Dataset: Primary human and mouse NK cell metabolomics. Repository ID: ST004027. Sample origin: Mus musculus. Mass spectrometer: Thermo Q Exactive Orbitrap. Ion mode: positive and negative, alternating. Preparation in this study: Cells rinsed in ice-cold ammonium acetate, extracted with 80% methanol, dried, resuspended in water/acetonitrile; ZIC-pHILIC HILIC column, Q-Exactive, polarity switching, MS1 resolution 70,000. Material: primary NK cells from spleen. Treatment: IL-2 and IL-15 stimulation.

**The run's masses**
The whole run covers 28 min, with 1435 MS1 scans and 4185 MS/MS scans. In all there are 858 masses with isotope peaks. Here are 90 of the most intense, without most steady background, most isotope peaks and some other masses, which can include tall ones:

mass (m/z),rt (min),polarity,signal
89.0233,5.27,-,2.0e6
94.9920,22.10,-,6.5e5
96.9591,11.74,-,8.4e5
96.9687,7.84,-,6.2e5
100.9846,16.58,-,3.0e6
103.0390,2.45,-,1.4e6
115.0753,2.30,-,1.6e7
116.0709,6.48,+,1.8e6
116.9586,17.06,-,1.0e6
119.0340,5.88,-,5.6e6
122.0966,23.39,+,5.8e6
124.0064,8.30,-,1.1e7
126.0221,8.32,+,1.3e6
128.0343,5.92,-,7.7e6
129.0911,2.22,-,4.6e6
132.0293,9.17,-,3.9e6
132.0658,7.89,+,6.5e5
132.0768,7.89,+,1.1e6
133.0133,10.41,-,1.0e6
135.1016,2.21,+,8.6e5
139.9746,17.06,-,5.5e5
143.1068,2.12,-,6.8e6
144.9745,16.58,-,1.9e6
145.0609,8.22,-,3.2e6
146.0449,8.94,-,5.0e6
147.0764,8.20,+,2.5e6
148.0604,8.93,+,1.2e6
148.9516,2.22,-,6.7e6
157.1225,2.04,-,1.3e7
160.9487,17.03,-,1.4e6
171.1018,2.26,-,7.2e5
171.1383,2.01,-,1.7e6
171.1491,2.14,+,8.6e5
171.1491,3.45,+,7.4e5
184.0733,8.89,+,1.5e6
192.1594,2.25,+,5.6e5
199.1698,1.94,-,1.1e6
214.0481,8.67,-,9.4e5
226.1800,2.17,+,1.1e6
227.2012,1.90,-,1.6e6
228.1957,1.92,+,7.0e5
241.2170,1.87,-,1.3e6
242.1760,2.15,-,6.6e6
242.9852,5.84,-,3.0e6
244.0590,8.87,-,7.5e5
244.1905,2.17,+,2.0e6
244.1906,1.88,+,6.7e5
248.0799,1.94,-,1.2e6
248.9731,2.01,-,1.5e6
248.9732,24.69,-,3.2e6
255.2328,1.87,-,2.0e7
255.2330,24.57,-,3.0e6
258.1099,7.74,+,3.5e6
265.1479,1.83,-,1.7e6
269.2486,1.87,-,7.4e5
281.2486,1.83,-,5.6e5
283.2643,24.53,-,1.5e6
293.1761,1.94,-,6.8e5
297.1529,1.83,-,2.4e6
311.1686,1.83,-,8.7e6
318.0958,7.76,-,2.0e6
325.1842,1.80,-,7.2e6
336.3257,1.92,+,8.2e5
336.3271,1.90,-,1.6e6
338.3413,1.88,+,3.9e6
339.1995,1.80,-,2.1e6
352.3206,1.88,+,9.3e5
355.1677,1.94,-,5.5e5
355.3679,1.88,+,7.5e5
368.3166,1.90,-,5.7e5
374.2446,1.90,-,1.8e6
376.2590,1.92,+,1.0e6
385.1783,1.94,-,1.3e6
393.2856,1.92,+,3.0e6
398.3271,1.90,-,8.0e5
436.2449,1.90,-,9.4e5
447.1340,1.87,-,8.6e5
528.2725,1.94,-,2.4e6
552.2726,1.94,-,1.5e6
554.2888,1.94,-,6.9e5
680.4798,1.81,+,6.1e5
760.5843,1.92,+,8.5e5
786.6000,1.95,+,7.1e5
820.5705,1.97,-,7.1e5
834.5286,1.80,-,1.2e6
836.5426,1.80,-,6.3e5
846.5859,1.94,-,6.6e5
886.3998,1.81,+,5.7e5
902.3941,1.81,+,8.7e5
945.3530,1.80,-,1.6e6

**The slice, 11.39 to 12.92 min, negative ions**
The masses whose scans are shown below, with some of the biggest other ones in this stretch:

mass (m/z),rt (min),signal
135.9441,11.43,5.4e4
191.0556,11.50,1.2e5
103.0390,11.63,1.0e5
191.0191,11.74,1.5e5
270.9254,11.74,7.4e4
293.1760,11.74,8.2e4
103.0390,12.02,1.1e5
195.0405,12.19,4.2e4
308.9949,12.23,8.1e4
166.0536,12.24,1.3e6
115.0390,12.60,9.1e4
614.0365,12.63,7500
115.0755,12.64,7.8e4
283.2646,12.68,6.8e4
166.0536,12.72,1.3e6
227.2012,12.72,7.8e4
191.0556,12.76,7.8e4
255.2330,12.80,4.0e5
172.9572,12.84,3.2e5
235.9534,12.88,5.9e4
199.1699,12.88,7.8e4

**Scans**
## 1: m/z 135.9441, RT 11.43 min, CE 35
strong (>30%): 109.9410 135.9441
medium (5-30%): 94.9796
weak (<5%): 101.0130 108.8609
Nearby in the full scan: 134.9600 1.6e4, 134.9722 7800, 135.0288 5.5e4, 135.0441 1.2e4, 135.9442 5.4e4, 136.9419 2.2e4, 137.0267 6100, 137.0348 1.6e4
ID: Reads as inorganic or metal-containing ion.

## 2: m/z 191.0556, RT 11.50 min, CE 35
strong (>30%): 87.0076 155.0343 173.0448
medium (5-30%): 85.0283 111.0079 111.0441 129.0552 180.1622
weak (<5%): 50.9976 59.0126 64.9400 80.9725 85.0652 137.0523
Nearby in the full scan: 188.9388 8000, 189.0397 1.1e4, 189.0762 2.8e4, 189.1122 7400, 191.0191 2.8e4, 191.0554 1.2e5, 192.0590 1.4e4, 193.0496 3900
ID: Tentative composition C7H11O6-.
Peaks: 59.0126 C2H3O2-; 85.0283 C4H5O2-; 85.0652 C5H9O-; 87.0076 C3H3O3-; 111.0079 C5H3O3-; 111.0441 C6H7O2- (loss of CH4O4); 129.0552 C6H9O3- (loss of CH2O3); 155.0343 C7H7O4- (loss of 2 H2O); 173.0448 C7H9O5- (loss of H2O)

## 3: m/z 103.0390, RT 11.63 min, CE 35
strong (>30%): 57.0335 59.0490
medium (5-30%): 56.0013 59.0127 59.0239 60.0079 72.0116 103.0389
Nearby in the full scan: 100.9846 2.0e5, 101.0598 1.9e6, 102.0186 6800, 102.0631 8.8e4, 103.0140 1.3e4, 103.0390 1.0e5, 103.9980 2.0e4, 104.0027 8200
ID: Precursor loses CO2 to 59.0490, CH2O2 to 57.0335. Candidate ion formulas, none certain: C4H7O3- 0.73. If C4H7O3-: assigned ions: 59.0490 C3H7O-, 59.0127 C2H3O2-, 57.0335 C3H5O-.

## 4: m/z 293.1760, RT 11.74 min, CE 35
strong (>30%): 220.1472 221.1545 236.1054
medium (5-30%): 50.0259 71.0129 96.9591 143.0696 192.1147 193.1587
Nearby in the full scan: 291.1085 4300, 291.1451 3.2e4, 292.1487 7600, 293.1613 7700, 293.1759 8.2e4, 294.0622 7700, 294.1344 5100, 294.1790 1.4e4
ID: [M-H]- of C17H26O4; a weak lead is CC(C)(C)C1=CC(O)(CCC(=O)O)C=C(C(C)(C)C)C1=O or something close to it.
Peaks: 71.0129 C3H3O2-; 193.1587 C13H21O-; 221.1545 C14H21O2- (loss of C3H4O2)
Possible structures for C17H26O4 [M-H]- (probability): 0.34 CC(C)(C)C1=CC(O)(CCC(=O)O)C=C(C(C)(C)C)C1=O; 0.10 2-(3,5-ditert-butyl-4-hydroxyphenoxy)propanoic acid, CC(Oc1cc(C(C)(C)C)c(O)c(C(C)(C)C)c1)C(=O)O; 0.56 other

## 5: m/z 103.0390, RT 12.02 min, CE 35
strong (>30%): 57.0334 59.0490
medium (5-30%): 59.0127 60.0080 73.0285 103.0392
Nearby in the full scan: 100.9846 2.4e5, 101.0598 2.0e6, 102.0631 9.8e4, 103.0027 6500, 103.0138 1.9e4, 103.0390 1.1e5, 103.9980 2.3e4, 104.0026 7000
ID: Precursor loses CO2 to 59.0490, CH2O2 to 57.0334. Candidate ion formulas, none certain: C4H7O3- 0.75. If C4H7O3-: fragments: 73.0285 C3H5O2-, 59.0490 C3H7O-, 59.0127 C2H3O2-, 57.0334 C3H5O-.

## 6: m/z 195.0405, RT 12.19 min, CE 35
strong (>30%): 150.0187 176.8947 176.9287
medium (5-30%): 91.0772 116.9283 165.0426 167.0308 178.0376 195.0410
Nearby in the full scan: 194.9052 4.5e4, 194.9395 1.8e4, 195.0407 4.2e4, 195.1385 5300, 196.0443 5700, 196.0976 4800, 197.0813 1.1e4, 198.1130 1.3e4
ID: Tentative composition C8H7N2O4-. The spectrum may be mixed.

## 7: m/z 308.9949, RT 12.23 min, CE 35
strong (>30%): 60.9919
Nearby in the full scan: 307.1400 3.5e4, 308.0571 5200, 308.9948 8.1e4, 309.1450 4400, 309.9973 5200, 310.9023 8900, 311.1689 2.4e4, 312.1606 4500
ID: Candidate ion formulas, none certain: C9H11O8P2- 0.46.

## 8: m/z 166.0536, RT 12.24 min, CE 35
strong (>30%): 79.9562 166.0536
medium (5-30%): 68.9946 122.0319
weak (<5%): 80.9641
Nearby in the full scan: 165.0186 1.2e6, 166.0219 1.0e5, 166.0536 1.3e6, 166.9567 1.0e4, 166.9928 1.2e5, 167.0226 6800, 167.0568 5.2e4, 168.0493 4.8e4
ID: Candidate ion formulas, none certain: C5H12NO3S- 0.55. If right, neutral C5H13NO3S, [M-H]-.

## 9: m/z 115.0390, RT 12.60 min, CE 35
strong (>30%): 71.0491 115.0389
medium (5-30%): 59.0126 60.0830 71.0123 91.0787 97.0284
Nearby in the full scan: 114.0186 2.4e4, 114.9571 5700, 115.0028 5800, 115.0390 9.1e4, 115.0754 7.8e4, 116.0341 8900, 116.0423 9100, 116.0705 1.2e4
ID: Precursor loses CO2 to 71.0491. Candidate ion formulas, none certain: C5H7O3- 0.92. If right, neutral C5H8O3, [M-H]-. If C5H7O3-: assigned product ions: 97.0284 C5H5O2-, 71.0491 C4H7O-, 71.0123 C3H3O2-, 59.0126 C2H3O2-. The spectrum may be mixed.

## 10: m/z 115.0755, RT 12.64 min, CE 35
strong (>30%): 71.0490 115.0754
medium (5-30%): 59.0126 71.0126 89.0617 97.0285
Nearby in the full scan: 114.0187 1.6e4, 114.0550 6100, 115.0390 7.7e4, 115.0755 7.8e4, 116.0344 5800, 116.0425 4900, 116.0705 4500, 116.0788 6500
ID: Candidate ion formulas, none certain: C6H11O2- 0.65. If right, neutral C6H12O2, [M-H]-. If C6H11O2-: assigned product ions: 89.0617 C4H9O2-, 71.0490 C4H7O-, 71.0126 C3H3O2-, 59.0126 C2H3O2-. The spectrum may be mixed.

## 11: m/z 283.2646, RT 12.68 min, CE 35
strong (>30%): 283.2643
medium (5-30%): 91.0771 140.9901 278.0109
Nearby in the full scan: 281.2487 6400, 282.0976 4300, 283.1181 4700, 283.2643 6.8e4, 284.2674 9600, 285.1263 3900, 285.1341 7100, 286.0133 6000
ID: Tentative composition C18H35O2-.

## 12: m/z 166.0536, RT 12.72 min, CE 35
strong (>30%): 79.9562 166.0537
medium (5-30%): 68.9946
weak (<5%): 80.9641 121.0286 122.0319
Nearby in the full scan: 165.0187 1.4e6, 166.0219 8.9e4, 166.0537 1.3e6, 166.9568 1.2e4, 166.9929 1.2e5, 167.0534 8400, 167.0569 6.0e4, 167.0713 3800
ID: Candidate ion formulas, none certain: C5H12NO3S- 0.63. If right, neutral C5H13NO3S, [M-H]-.

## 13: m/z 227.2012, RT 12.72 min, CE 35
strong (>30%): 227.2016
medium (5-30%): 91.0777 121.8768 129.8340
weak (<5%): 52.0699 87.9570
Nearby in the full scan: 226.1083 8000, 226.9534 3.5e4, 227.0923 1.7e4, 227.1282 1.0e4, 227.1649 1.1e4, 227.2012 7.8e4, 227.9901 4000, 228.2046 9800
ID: Tentative composition C14H27O2-.

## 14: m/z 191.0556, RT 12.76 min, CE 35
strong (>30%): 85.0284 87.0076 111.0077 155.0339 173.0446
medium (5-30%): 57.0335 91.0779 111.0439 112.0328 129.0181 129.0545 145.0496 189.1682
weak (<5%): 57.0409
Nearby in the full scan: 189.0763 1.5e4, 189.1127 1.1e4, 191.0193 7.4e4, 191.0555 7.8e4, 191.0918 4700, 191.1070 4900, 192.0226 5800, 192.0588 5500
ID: Tentative composition C7H11O6-. The spectrum may be mixed.
Peaks: 57.0335 C3H5O-; 85.0284 C4H5O2-; 87.0076 C3H3O3-; 91.0779 C4H11O2- (loss of C3O4); 111.0077 C5H3O3-; 111.0439 C6H7O2- (loss of CH4O4); 129.0181 C5H5O4- (loss of C2H6O2); 129.0545 C6H9O3- (loss of CH2O3); 145.0496 C6H9O4- (loss of CH2O2); 155.0339 C7H7O4- (loss of 2 H2O); 173.0446 C7H9O5- (loss of H2O)

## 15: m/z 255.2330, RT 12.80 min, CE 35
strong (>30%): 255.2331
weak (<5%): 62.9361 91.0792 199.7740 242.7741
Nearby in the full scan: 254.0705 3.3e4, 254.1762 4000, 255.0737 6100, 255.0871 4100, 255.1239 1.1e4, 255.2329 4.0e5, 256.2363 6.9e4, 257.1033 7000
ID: Tentative composition C16H31O2-.

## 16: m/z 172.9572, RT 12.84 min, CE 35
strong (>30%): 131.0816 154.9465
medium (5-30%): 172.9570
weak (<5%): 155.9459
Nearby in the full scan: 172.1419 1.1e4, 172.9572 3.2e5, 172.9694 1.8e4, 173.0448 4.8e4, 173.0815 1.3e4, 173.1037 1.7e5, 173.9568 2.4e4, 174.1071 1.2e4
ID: Likely iron adduct ion: FeCH9O4S-.

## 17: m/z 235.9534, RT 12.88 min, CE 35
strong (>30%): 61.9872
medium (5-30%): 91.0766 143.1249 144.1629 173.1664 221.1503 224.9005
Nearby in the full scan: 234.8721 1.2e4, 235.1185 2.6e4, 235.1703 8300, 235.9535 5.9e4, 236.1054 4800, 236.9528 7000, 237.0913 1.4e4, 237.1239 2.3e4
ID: Candidate ion formulas, none certain: C7H4Cl2NO4- 0.11.

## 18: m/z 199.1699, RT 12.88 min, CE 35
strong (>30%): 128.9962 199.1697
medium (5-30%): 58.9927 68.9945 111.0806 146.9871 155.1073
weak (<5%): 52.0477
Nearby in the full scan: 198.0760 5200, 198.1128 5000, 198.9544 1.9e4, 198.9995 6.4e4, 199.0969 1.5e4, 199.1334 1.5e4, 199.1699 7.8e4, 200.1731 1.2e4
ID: Composition C12H23O2-; not identified further. A better scan would help confirm this. Much of the strong signal is not assigned to this ion. The spectrum may be mixed.

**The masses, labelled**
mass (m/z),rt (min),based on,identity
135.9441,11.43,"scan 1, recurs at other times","probably an inorganic or metal-containing ion (perhaps background, or a peak's tail)"
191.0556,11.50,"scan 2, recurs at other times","tentatively C7H11O6- (perhaps background, or a peak's tail)"
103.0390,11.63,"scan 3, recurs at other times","unknown (perhaps background, or a peak's tail)"
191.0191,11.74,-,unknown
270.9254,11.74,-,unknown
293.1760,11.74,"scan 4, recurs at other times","tentatively CC(C)(C)C1=CC(O)(CCC(=O)O)C=C(C(C)(C)C)C1=O or an isomer, C17H26O4 [M-H]-, usually a lab contaminant (perhaps background, or a peak's tail)"
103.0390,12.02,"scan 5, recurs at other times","unknown (perhaps background, or a peak's tail)"
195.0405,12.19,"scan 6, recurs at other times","tentatively C8H7N2O4- (the spectrum may be mixed) (perhaps background, or a peak's tail)"
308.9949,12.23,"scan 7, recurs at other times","unknown (perhaps background, or a peak's tail)"
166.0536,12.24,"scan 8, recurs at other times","unknown (perhaps background, or a peak's tail)"
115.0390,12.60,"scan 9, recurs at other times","unknown (perhaps background, or a peak's tail)"
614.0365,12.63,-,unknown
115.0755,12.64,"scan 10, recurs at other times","unknown (perhaps background, or a peak's tail)"
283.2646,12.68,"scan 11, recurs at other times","tentatively C18H35O2- (perhaps background, or a peak's tail)"
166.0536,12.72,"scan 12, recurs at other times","unknown (perhaps background, or a peak's tail)"
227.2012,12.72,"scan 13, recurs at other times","tentatively C14H27O2- (perhaps background, or a peak's tail)"
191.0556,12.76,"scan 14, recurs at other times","tentatively C7H11O6- (the spectrum may be mixed) (perhaps background, or a peak's tail)"
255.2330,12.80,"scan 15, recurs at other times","tentatively C16H31O2- (perhaps background, or a peak's tail)"
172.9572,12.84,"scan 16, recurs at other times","probably an iron adduct ion (perhaps background, or a peak's tail)"
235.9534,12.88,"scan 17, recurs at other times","unknown (perhaps background, or a peak's tail)"
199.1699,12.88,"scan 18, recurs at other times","probably C12H23O2- (the spectrum may be mixed) (perhaps background, or a peak's tail)"